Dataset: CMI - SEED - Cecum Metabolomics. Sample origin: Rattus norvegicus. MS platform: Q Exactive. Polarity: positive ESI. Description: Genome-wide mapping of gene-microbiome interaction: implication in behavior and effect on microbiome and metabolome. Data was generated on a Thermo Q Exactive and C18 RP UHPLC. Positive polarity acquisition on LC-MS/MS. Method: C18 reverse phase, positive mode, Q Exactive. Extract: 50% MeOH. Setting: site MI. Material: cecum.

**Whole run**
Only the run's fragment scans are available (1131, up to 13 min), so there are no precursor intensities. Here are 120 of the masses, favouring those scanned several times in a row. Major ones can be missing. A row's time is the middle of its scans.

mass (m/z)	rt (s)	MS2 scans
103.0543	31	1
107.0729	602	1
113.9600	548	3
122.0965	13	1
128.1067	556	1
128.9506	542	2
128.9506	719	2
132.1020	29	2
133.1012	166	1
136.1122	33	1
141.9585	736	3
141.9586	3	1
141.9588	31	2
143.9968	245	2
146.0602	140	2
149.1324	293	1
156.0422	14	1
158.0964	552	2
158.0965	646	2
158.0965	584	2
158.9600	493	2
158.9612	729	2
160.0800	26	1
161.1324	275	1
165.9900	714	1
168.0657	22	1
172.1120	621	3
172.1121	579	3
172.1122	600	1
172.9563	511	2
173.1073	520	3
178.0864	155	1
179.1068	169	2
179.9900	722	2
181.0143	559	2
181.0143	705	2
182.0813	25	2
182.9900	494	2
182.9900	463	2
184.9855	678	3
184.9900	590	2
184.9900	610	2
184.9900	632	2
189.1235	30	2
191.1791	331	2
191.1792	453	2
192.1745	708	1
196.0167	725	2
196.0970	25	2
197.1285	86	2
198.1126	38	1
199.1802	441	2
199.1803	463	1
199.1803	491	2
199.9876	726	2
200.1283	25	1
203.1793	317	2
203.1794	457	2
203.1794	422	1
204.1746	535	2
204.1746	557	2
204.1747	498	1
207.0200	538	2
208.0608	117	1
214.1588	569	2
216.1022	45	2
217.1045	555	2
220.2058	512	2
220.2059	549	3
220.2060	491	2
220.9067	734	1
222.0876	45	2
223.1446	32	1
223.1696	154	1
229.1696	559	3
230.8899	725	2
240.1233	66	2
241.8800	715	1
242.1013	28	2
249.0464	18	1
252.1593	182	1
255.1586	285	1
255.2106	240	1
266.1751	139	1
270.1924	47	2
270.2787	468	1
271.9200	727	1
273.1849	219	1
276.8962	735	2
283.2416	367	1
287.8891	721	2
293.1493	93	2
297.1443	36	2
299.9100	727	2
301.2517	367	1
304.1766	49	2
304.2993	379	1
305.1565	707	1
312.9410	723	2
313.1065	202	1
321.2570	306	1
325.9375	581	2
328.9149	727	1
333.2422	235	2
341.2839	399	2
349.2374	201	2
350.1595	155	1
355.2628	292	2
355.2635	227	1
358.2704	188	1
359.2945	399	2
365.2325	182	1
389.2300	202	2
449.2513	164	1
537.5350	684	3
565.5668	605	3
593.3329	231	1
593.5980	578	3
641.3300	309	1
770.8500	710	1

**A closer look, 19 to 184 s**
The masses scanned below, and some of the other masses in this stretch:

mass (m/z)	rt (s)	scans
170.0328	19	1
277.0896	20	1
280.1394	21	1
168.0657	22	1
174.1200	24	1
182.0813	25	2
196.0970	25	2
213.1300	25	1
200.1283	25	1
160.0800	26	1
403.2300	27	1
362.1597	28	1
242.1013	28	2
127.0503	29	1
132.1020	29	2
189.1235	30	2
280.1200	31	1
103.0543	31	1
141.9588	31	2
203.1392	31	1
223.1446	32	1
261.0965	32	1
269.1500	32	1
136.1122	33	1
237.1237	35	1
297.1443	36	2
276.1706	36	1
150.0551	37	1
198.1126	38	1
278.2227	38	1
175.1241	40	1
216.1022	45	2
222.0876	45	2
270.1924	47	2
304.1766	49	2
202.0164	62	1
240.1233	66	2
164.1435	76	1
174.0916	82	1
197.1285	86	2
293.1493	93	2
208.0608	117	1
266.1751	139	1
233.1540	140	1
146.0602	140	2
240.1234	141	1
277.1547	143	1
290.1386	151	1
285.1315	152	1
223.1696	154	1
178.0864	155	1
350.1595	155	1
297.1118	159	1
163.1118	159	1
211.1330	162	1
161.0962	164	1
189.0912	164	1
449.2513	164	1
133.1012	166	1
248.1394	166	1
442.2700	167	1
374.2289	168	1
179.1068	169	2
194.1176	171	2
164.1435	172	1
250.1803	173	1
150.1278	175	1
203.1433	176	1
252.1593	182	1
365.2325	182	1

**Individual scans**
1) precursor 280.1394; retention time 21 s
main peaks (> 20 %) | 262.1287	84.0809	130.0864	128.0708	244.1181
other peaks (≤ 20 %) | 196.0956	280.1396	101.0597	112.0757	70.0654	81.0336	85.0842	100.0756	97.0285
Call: Likely formula C11H21NO7 ([M+H]+, ion C11H22NO7+).
Candidates for C11H21NO7 [M+H]+, with the chance of each:
CC(C)C(NCC(=O)C(O)C(O)C(O)CO)C(=O)O: 14%
N-(1-Deoxy-1-fructosyl)valine, CC(C)C(NCC1(O)OC(CO)C(O)C1O)C(=O)O: 11%
N-(1-deoxy-fructopyranos-1-yl)-valine betaine, CC(C)C(NCC1(O)OCC(O)C(O)C1O)C(=O)O: 9%
not listed: 66%
Peaks:
70.0654 C4H8N+
81.0336 C5H5O+
84.0809 C5H10N+
97.0285 C5H5O2+
100.0756 C5H10NO+
101.0597 C5H9O2+
112.0757 C6H10NO+
128.0708 C6H10NO2+
130.0864 C6H12NO2+
196.0956 C10H14NO3+
244.1181 C11H18NO5+ loss of 2 H2O
262.1287 C11H20NO6+ loss of H2O
280.1396 C11H22NO7+ (precursor)

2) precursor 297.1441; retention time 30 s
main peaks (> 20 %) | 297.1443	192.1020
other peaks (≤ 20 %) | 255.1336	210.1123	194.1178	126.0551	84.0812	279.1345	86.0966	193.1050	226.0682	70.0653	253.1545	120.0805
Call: Likely formula C14H20N2O5 ([M+H]+, ion C14H21N2O5+).
Candidates for C14H20N2O5 [M+H]+, with the chance of each:
CC(=O)NC(CCCCn1cc(O)c(=O)cc1C)C(=O)O (in silico): 10%
CC(=O)NC(CCCCn1ccc(=O)c(O)c1C)C(=O)O (in silico): 5%
CC(=O)NC(CCCCNCC(=O)c1ccco1)C(=O)O (in silico): 3%
not listed: 82%
Peaks:
84.0812 C5H10N+
86.0966 C5H12N+
126.0551 C6H8NO2+
192.1020 C11H14NO2+
194.1178 C11H16NO2+
210.1123 C11H16NO3+ loss of C3H5NO2
255.1336 C12H19N2O4+ loss of C2H2O
279.1345 C14H19N2O4+ loss of H2O
297.1443 C14H21N2O5+ (precursor)

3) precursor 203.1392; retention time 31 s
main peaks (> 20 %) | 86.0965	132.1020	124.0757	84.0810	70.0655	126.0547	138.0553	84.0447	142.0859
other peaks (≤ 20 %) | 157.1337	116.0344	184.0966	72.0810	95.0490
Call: Likely formula C9H18N2O3 ([M+H]+, ion C9H19N2O3+).
Candidates for C9H18N2O3 [M+H]+, with the chance of each:
Ala-Leu, CC(C)CC(NC(=O)C(C)N)C(=O)O: 20%
2-(3-aminopropanoylamino)-3-methylpentanoic acid, CCC(C)C(NC(=O)CCN)C(=O)O: 7%
Ala-Ile, CCC(C)C(NC(=O)C(C)N)C(=O)O: 5%
not listed: 68%
Peaks:
70.0655 C4H8N+
72.0810 C4H10N+
84.0447 C4H6NO+
84.0810 C5H10N+
86.0965 C5H12N+
95.0490 C6H7O+
116.0344 C4H6NO3+ loss of C5H13N
124.0757 C7H10NO+
126.0547 C6H8NO2+
132.1020 C6H14NO2+ loss of C3H5NO
142.0859 C7H12NO2+ loss of C2H7NO
157.1337 C8H17N2O+ loss of CH2O2

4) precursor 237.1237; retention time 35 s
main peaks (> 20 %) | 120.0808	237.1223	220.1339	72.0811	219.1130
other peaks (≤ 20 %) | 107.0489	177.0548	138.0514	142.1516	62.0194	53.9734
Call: Likely formula C12H16N2O3 ([M+H]+, ion C12H17N2O3+).
Peaks:
72.0811 C4H10N+
107.0489 C7H7O+
120.0808 C8H10N+
177.0548 C10H9O3+ loss of C2H8N2
219.1130 C12H15N2O2+ loss of H2O
237.1223 C12H17N2O3+ (precursor)

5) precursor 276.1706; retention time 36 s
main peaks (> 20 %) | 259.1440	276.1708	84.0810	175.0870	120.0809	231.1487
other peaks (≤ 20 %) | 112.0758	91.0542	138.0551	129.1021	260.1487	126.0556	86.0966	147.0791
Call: Ion formula C15H22N3O2+; adduct and structure open.
Candidates for C15H21N3O2 [M+H]+, with the chance of each:
3-(4-aminobutyl)-6-benzylpiperazine-2,5-dione, NCCCCC1NC(=O)C(Cc2ccccc2)NC1=O: 41%
not listed: 59%
Peaks:
84.0810 C5H10N+
86.0966 C5H12N+
91.0542 C7H7+
112.0758 C6H10NO+
120.0809 C8H10N+
126.0556 C6H8NO2+
129.1021 C6H13N2O+
138.0551 C7H8NO2+
175.0870 C10H11N2O+
231.1487 C14H19N2O+ loss of CH3NO
259.1440 C15H19N2O2+ loss of NH3
276.1708 C15H22N3O2+ (precursor)

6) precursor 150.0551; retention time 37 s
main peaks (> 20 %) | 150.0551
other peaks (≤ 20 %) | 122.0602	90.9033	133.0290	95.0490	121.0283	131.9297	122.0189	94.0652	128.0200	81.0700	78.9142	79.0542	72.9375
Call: Ion formula C8H8NO2+; adduct and structure open.
Peaks:
79.0542 C6H7+ loss of C2HNO2
94.0652 C6H8N+ loss of C2O2
95.0490 C6H7O+ loss of C2HNO
121.0283 C7H5O2+ loss of CH3N
122.0602 C7H8NO+ loss of CO
133.0290 C8H5O2+ loss of NH3
150.0551 C8H8NO2+ (precursor)

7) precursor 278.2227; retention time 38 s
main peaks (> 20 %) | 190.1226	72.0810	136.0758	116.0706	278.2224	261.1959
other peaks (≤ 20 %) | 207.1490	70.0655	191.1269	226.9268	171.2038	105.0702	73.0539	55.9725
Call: Likely formula C16H27N3O ([M+H]+, ion C16H28N3O+).
Candidates for C16H27N3O [M+H]+, with the chance of each:
NCCCCNCCCNC(=O)CCc1ccccc1 (in silico): 14%
CCc1ccc(C(=O)NCCCNCCCCN)cc1 (in silico): 5%
NCCCNCCCCNC(=O)CCc1ccccc1 (in silico): 3%
not listed: 78%
Peaks:
70.0655 C4H8N+
72.0810 C4H10N+
136.0758 C8H10NO+
190.1226 C12H16NO+ loss of C4H12N2
207.1490 C12H19N2O+ loss of C4H9N
261.1959 C16H25N2O+ loss of NH3
278.2224 C16H28N3O+ (precursor)

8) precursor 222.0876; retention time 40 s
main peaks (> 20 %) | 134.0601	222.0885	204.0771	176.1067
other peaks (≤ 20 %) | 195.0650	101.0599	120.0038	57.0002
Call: Tentative composition C10H12N3O3+.
Peaks:
134.0601 C8H8NO+ loss of C2H4N2O2
204.0771 C10H10N3O2+ loss of H2O
222.0885 C10H12N3O3+ (precursor)

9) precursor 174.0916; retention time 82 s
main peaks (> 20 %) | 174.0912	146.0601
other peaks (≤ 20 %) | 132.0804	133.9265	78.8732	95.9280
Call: Likely formula C11H11NO ([M+H]+, ion C11H12NO+).
Peaks:
132.0804 C9H10N+ loss of C2H2O
146.0601 C9H8NO+ loss of C2H4
174.0912 C11H12NO+ (precursor)

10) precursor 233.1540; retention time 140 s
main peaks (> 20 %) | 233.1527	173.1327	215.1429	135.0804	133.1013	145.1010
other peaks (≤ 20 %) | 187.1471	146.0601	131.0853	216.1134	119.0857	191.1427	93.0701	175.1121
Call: Ion formula C15H21O2+; adduct and structure open.
Peaks:
93.0701 C7H9+
119.0857 C9H11+
131.0853 C10H11+
133.1013 C10H13+
135.0804 C9H11O+ loss of C6H10O
145.1010 C11H13+ loss of C4H8O2
173.1327 C13H17+ loss of C2H4O2
175.1121 C12H15O+ loss of C3H6O
187.1471 C14H19+ loss of CH2O2
191.1427 C13H19O+ loss of C2H2O
215.1429 C15H19O+ loss of H2O
233.1527 C15H21O2+ (precursor)

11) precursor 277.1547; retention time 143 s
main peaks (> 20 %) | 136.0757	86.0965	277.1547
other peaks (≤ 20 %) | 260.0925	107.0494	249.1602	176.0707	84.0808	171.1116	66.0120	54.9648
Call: C15H20N2O3, [M+H]+: Cyclo(Tyr-Leu) or an isomer (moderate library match). CC(C)CC1NC(=O)C(Cc2ccc(O)cc2)NC1=O.
Peaks:
86.0965 C5H12N+
107.0494 C7H7O+
136.0757 C8H10NO+
249.1602 C14H21N2O2+ loss of CO
277.1547 C15H21N2O3+ (precursor)

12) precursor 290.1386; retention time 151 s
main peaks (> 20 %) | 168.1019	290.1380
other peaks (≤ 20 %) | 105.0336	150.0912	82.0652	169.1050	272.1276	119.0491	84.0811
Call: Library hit: Benzoylecgonine; C16H19NO4; [M+H]+; CN1C2CCC1C(C(=O)O)C(OC(=O)c1ccccc1)C2.
Peaks:
82.0652 C5H8N+
105.0336 C7H5O+ benzoyl
119.0491 C8H7O+
150.0912 C9H12NO+
168.1019 C9H14NO2+
272.1276 C16H18NO3+ loss of H2O
290.1380 C16H20NO4+ (precursor)

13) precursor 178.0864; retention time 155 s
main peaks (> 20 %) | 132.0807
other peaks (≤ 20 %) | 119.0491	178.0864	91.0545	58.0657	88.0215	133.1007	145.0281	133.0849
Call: Likely formula C10H11NO2 ([M+H]+, ion C10H12NO2+).
Candidates for C10H11NO2 [M+H]+, with the chance of each:
1,2,3,4-Tetrahydroisoquinoline-3-carboxylic acid, O=C(O)C1Cc2ccccc2CN1: 12%
O=C(O)C1NCCc2ccccc21: 3%
not listed: 85%
Peaks:
58.0657 C3H8N+
91.0545 C7H7+ loss of C3H5NO2
119.0491 C8H7O+ loss of C2H5NO
132.0807 C9H10N+ loss of CH2O2
178.0864 C10H12NO2+ (precursor)

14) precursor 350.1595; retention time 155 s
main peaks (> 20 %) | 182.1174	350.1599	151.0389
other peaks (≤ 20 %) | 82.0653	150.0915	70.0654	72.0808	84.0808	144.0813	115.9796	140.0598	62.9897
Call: Likely formula C18H23NO6 ([M+H]+, ion C18H24NO6+).
Candidates for C18H23NO6 [M+H]+, with the chance of each:
Methylvanillylecgonine, COC(=O)C1C(OC(=O)c2ccc(OC)c(O)c2)CC2CCC1N2C: 43%
COC(=O)C1C(OC(=O)c2ccc(O)c(OC)c2)CC2CCC1N2C (in silico): 5%
not listed: 52%
Peaks:
70.0654 C4H8N+
72.0808 C4H10N+
82.0653 C5H8N+
84.0808 C5H10N+
144.0813 C10H10N+
150.0915 C9H12NO+
151.0389 C8H7O3+
182.1174 C10H16NO2+
350.1599 C18H24NO6+ (precursor)

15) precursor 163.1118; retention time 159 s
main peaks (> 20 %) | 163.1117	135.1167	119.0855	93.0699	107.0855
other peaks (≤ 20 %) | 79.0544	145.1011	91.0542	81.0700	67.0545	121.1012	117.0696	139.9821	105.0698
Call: Ion formula C11H15O+; adduct and structure open.
Peaks:
67.0545 C5H7+ loss of C6H8O
79.0544 C6H7+ loss of C5H8O
81.0700 C6H9+ loss of C5H6O
91.0542 C7H7+ loss of C4H8O
93.0699 C7H9+ loss of C4H6O
105.0698 C8H9+ loss of C3H6O
107.0855 C8H11+ loss of C3H4O
117.0696 C9H9+ loss of C2H6O
119.0855 C9H11+ loss of C2H4O
121.1012 C9H13+ loss of C2H2O
135.1167 C10H15+ loss of CO
145.1011 C11H13+ loss of H2O
163.1117 C11H15O+ (precursor)

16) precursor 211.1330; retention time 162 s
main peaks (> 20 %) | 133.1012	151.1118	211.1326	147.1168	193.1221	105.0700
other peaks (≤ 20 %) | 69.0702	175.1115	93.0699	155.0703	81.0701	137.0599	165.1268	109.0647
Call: C12H18O3, seen as [M+H]+. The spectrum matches Jasmonic acid, CCC=CCC1C(=O)CCC1CC(=O)O (MSI level 2).
Peaks:
69.0702 C5H9+
81.0701 C6H9+
93.0699 C7H9+
105.0700 C8H9+
109.0647 C7H9O+
133.1012 C10H13+ loss of C2H6O3
137.0599 C8H9O2+ loss of C4H10O
147.1168 C11H15+ loss of CH2O2 + H2O
151.1118 C10H15O+ loss of C2H4O2
155.0703 C8H11O3+ loss of C4H8
165.1268 C11H17O+ loss of CH2O2
175.1115 C12H15O+ loss of 2 H2O
193.1221 C12H17O2+ loss of H2O
211.1326 C12H19O3+ (precursor)

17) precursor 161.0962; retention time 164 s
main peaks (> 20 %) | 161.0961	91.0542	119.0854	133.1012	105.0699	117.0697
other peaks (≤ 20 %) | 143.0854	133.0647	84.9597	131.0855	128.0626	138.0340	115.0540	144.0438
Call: Ion formula C11H13O+; adduct and structure open.
Peaks:
91.0542 C7H7+ loss of C4H6O
105.0699 C8H9+ loss of C3H4O
115.0540 C9H7+ loss of C2H6O
117.0697 C9H9+ loss of C2H4O
119.0854 C9H11+ loss of C2H2O
131.0855 C10H11+ loss of CH2O
133.0647 C9H9O+ loss of C2H4
133.1012 C10H13+ loss of CO
143.0854 C11H11+ loss of H2O
161.0961 C11H13O+ (precursor)

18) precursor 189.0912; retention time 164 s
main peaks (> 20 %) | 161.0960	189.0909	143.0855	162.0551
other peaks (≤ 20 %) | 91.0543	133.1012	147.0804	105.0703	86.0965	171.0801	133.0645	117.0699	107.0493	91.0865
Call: Ion formula C12H13O2+; adduct and structure open.
Peaks:
91.0543 C7H7+ loss of C5H6O2
105.0703 C8H9+ loss of C4H4O2
107.0493 C7H7O+ loss of C5H6O
117.0699 C9H9+ loss of C3H4O2
133.0645 C9H9O+ loss of C3H4O
133.1012 C10H13+ loss of C2O2
143.0855 C11H11+ loss of CH2O2
147.0804 C10H11O+ loss of C2H2O
161.0960 C11H13O+ loss of CO
171.0801 C12H11O+ loss of H2O
189.0909 C12H13O2+ (precursor)

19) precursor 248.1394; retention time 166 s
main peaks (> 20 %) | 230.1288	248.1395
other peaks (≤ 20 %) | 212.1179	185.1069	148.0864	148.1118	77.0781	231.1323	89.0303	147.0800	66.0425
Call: Likely formula C13H17N3O2 ([M+H]+, ion C13H18N3O2+).
Candidates for C13H17N3O2 [M+H]+, with the chance of each:
OC12ONC(c3ccccn3)C1N1CCC2CC1: 6%
5-[(3-cyano-4,6-dimethyl-2-pyridinyl)amino]pentanoic acid, Cc1cc(C)c(C#N)c(NCCCCC(=O)O)n1: 4%
not listed: 90%
Peaks:
148.0864 C8H10N3+
185.1069 C12H13N2+ loss of CH5NO2
212.1179 C13H14N3+ loss of 2 H2O
230.1288 C13H16N3O+ loss of H2O
248.1395 C13H18N3O2+ (precursor)

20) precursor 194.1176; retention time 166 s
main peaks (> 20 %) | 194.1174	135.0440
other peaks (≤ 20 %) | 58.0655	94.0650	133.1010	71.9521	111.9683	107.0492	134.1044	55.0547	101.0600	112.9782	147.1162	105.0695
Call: Ion formula C11H16NO2+; adduct and structure open.
Candidates for C11H16NO2 [M]+, with the chance of each:
(4-carboxyphenyl)methyl-trimethylazanium, C[N+](C)(C)Cc1ccc(C(=O)O)cc1: 18%
(3-carboxyphenyl)methyl-trimethylazanium, C[N+](C)(C)Cc1cccc(C(=O)O)c1: 4%
not listed: 78%
Peaks:
58.0655 C3H8N+
94.0650 C6H8N+
107.0492 C7H7O+ loss of C4H9NO
133.1010 C10H13+ loss of CH3NO2
135.0440 C8H7O2+ loss of C3H9N
194.1174 C11H16NO2+ (precursor)

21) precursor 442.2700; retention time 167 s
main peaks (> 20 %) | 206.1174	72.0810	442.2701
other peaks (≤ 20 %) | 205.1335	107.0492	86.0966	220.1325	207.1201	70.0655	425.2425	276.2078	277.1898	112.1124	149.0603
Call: Likely formula C25H35N3O4 ([M+H]+, ion C25H36N3O4+).
Candidates for C25H35N3O4 [M+H]+, with the chance of each:
NCCCCN(CCCNC(=O)CCc1ccc(O)cc1)C(=O)CCc1ccc(O)cc1 (in silico): 17%
O=C(CCc1ccc(O)cc1)NCCCCNCCCNC(=O)CCc1ccc(O)cc1 (in silico): 3%
not listed: 80%
Peaks:
72.0810 C4H10N+
86.0966 C5H12N+
107.0492 C7H7O+
205.1335 C12H17N2O+
206.1174 C12H16NO2+
442.2701 C25H36N3O4+ (precursor)

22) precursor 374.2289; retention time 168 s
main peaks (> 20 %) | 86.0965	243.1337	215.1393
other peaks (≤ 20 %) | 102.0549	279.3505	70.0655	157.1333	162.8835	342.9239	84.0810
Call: Likely formula C17H31N3O6 ([M+H]+, ion C17H32N3O6+).
Peaks:
70.0655 C4H8N+
84.0810 C5H10N+
86.0965 C5H12N+
102.0549 C4H8NO2+
157.1333 C8H17N2O+
215.1393 C10H19N2O3+
243.1337 C11H19N2O4+

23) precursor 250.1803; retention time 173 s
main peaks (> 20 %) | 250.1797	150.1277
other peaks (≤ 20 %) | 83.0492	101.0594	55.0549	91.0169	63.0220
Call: Ion formula C15H24NO2+; adduct and structure open.
Peaks:
55.0549 C4H7+
63.0220 C5H3+
83.0492 C5H7O+
101.0594 C5H9O2+
150.1277 C10H16N+
250.1797 C15H24NO2+ (precursor)

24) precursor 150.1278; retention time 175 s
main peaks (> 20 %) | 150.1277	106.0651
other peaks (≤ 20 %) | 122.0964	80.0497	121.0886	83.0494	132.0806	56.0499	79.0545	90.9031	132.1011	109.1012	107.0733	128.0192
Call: Ion formula C10H16N+; adduct and structure open. Class: Organonitrogen compounds.
Peaks:
56.0499 C3H6N+ loss of C7H10
79.0545 C6H7+ loss of C4H9N
80.0497 C5H6N+ loss of C5H10
106.0651 C7H8N+ loss of C3H8
109.1012 C8H13+ loss of C2H3N
121.0886 C8H11N+•
122.0964 C8H12N+ loss of C2H4
150.1277 C10H16N+ (precursor)

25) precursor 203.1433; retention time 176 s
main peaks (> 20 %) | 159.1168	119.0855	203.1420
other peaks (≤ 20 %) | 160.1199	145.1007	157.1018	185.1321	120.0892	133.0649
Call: Ion formula C14H19O+; adduct and structure open.
Peaks:
119.0855 C9H11+ loss of C5H8O
159.1168 C12H15+ loss of C2H4O
203.1420 C14H19O+ (precursor)

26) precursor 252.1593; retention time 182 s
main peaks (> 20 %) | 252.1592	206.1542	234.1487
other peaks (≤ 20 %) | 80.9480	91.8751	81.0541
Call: Likely formula C14H21NO3 ([M+H]+, ion C14H22NO3+).
Peaks:
206.1542 C13H20NO+ loss of CH2O2
234.1487 C14H20NO2+ loss of H2O
252.1592 C14H22NO3+ (precursor)

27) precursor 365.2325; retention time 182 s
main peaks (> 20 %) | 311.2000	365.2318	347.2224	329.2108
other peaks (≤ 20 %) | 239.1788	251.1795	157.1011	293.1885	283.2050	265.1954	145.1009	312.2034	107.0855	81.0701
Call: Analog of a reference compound (CC(CCC(=O)O)C1CCC2C3C(=O)C(O)C4CC(O)CCC4(C)C3CCC12C); mass difference -42.0470, -C3H6. Ion C21H33O5+, neutral C21H32O5. Treat the relationship as a lead only.
Peaks:
81.0701 C6H9+
107.0855 C8H11+
145.1009 C11H13+
157.1011 C12H13+
239.1788 C18H23+
251.1795 C19H23+
265.1954 C20H25+
293.1885 C21H25O+
311.2000 C21H27O2+ loss of 3 H2O
329.2108 C21H29O3+ loss of 2 H2O
347.2224 C21H31O4+ loss of H2O
365.2318 C21H33O5+ (precursor)

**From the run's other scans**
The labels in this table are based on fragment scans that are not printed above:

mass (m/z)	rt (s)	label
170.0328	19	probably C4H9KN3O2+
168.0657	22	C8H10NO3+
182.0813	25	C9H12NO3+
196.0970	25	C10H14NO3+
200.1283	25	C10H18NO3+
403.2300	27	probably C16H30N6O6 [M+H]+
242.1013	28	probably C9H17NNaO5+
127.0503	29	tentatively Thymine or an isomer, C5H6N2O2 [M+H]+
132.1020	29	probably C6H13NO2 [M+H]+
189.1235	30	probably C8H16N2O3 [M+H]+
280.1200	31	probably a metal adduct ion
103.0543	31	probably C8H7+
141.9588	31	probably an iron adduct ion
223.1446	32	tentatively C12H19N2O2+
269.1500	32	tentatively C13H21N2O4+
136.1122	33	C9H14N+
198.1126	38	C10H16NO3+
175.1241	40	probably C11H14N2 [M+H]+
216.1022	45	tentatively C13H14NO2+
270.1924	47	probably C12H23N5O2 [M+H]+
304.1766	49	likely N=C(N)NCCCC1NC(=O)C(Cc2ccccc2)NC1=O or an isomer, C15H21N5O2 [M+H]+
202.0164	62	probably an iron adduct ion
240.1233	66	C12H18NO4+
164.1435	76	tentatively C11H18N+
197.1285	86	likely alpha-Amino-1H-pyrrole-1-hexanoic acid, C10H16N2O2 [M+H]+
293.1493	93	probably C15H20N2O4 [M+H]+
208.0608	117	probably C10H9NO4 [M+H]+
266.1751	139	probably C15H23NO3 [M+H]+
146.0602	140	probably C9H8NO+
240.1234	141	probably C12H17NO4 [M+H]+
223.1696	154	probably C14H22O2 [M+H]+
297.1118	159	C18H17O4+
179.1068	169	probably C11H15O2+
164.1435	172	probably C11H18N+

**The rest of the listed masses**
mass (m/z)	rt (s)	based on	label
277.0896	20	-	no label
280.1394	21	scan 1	probably C11H21NO7 [M+H]+
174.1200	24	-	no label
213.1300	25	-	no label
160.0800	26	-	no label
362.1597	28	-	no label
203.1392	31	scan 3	probably C9H18N2O3 [M+H]+
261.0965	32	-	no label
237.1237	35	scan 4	probably C12H16N2O3 [M+H]+
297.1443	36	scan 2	probably C14H20N2O5 [M+H]+
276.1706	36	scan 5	C15H22N3O2+
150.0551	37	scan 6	C8H8NO2+
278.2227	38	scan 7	probably C16H27N3O [M+H]+
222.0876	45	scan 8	tentatively C10H12N3O3+
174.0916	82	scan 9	probably C11H11NO [M+H]+
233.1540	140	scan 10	C15H21O2+
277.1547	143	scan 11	tentatively Cyclo(Tyr-Leu) or an isomer, C15H20N2O3 [M+H]+
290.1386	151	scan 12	putatively Benzoylecgonine, C16H19NO4 [M+H]+
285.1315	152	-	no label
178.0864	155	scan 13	probably C10H11NO2 [M+H]+
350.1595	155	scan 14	probably C18H23NO6 [M+H]+
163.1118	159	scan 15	C11H15O+
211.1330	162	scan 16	putatively Jasmonic acid, C12H18O3 [M+H]+
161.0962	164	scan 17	C11H13O+
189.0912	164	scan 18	C12H13O2+
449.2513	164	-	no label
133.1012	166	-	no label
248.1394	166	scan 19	probably C13H17N3O2 [M+H]+
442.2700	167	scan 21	probably C25H35N3O4 [M+H]+
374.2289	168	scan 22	probably C17H31N3O6 [M+H]+
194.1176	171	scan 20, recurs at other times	C11H16NO2+ (perhaps background, or a peak's tail)
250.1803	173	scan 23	C15H24NO2+
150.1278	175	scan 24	C10H16N+
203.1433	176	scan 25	C14H19O+
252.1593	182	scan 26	probably C14H21NO3 [M+H]+
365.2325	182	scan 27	C21H33O5+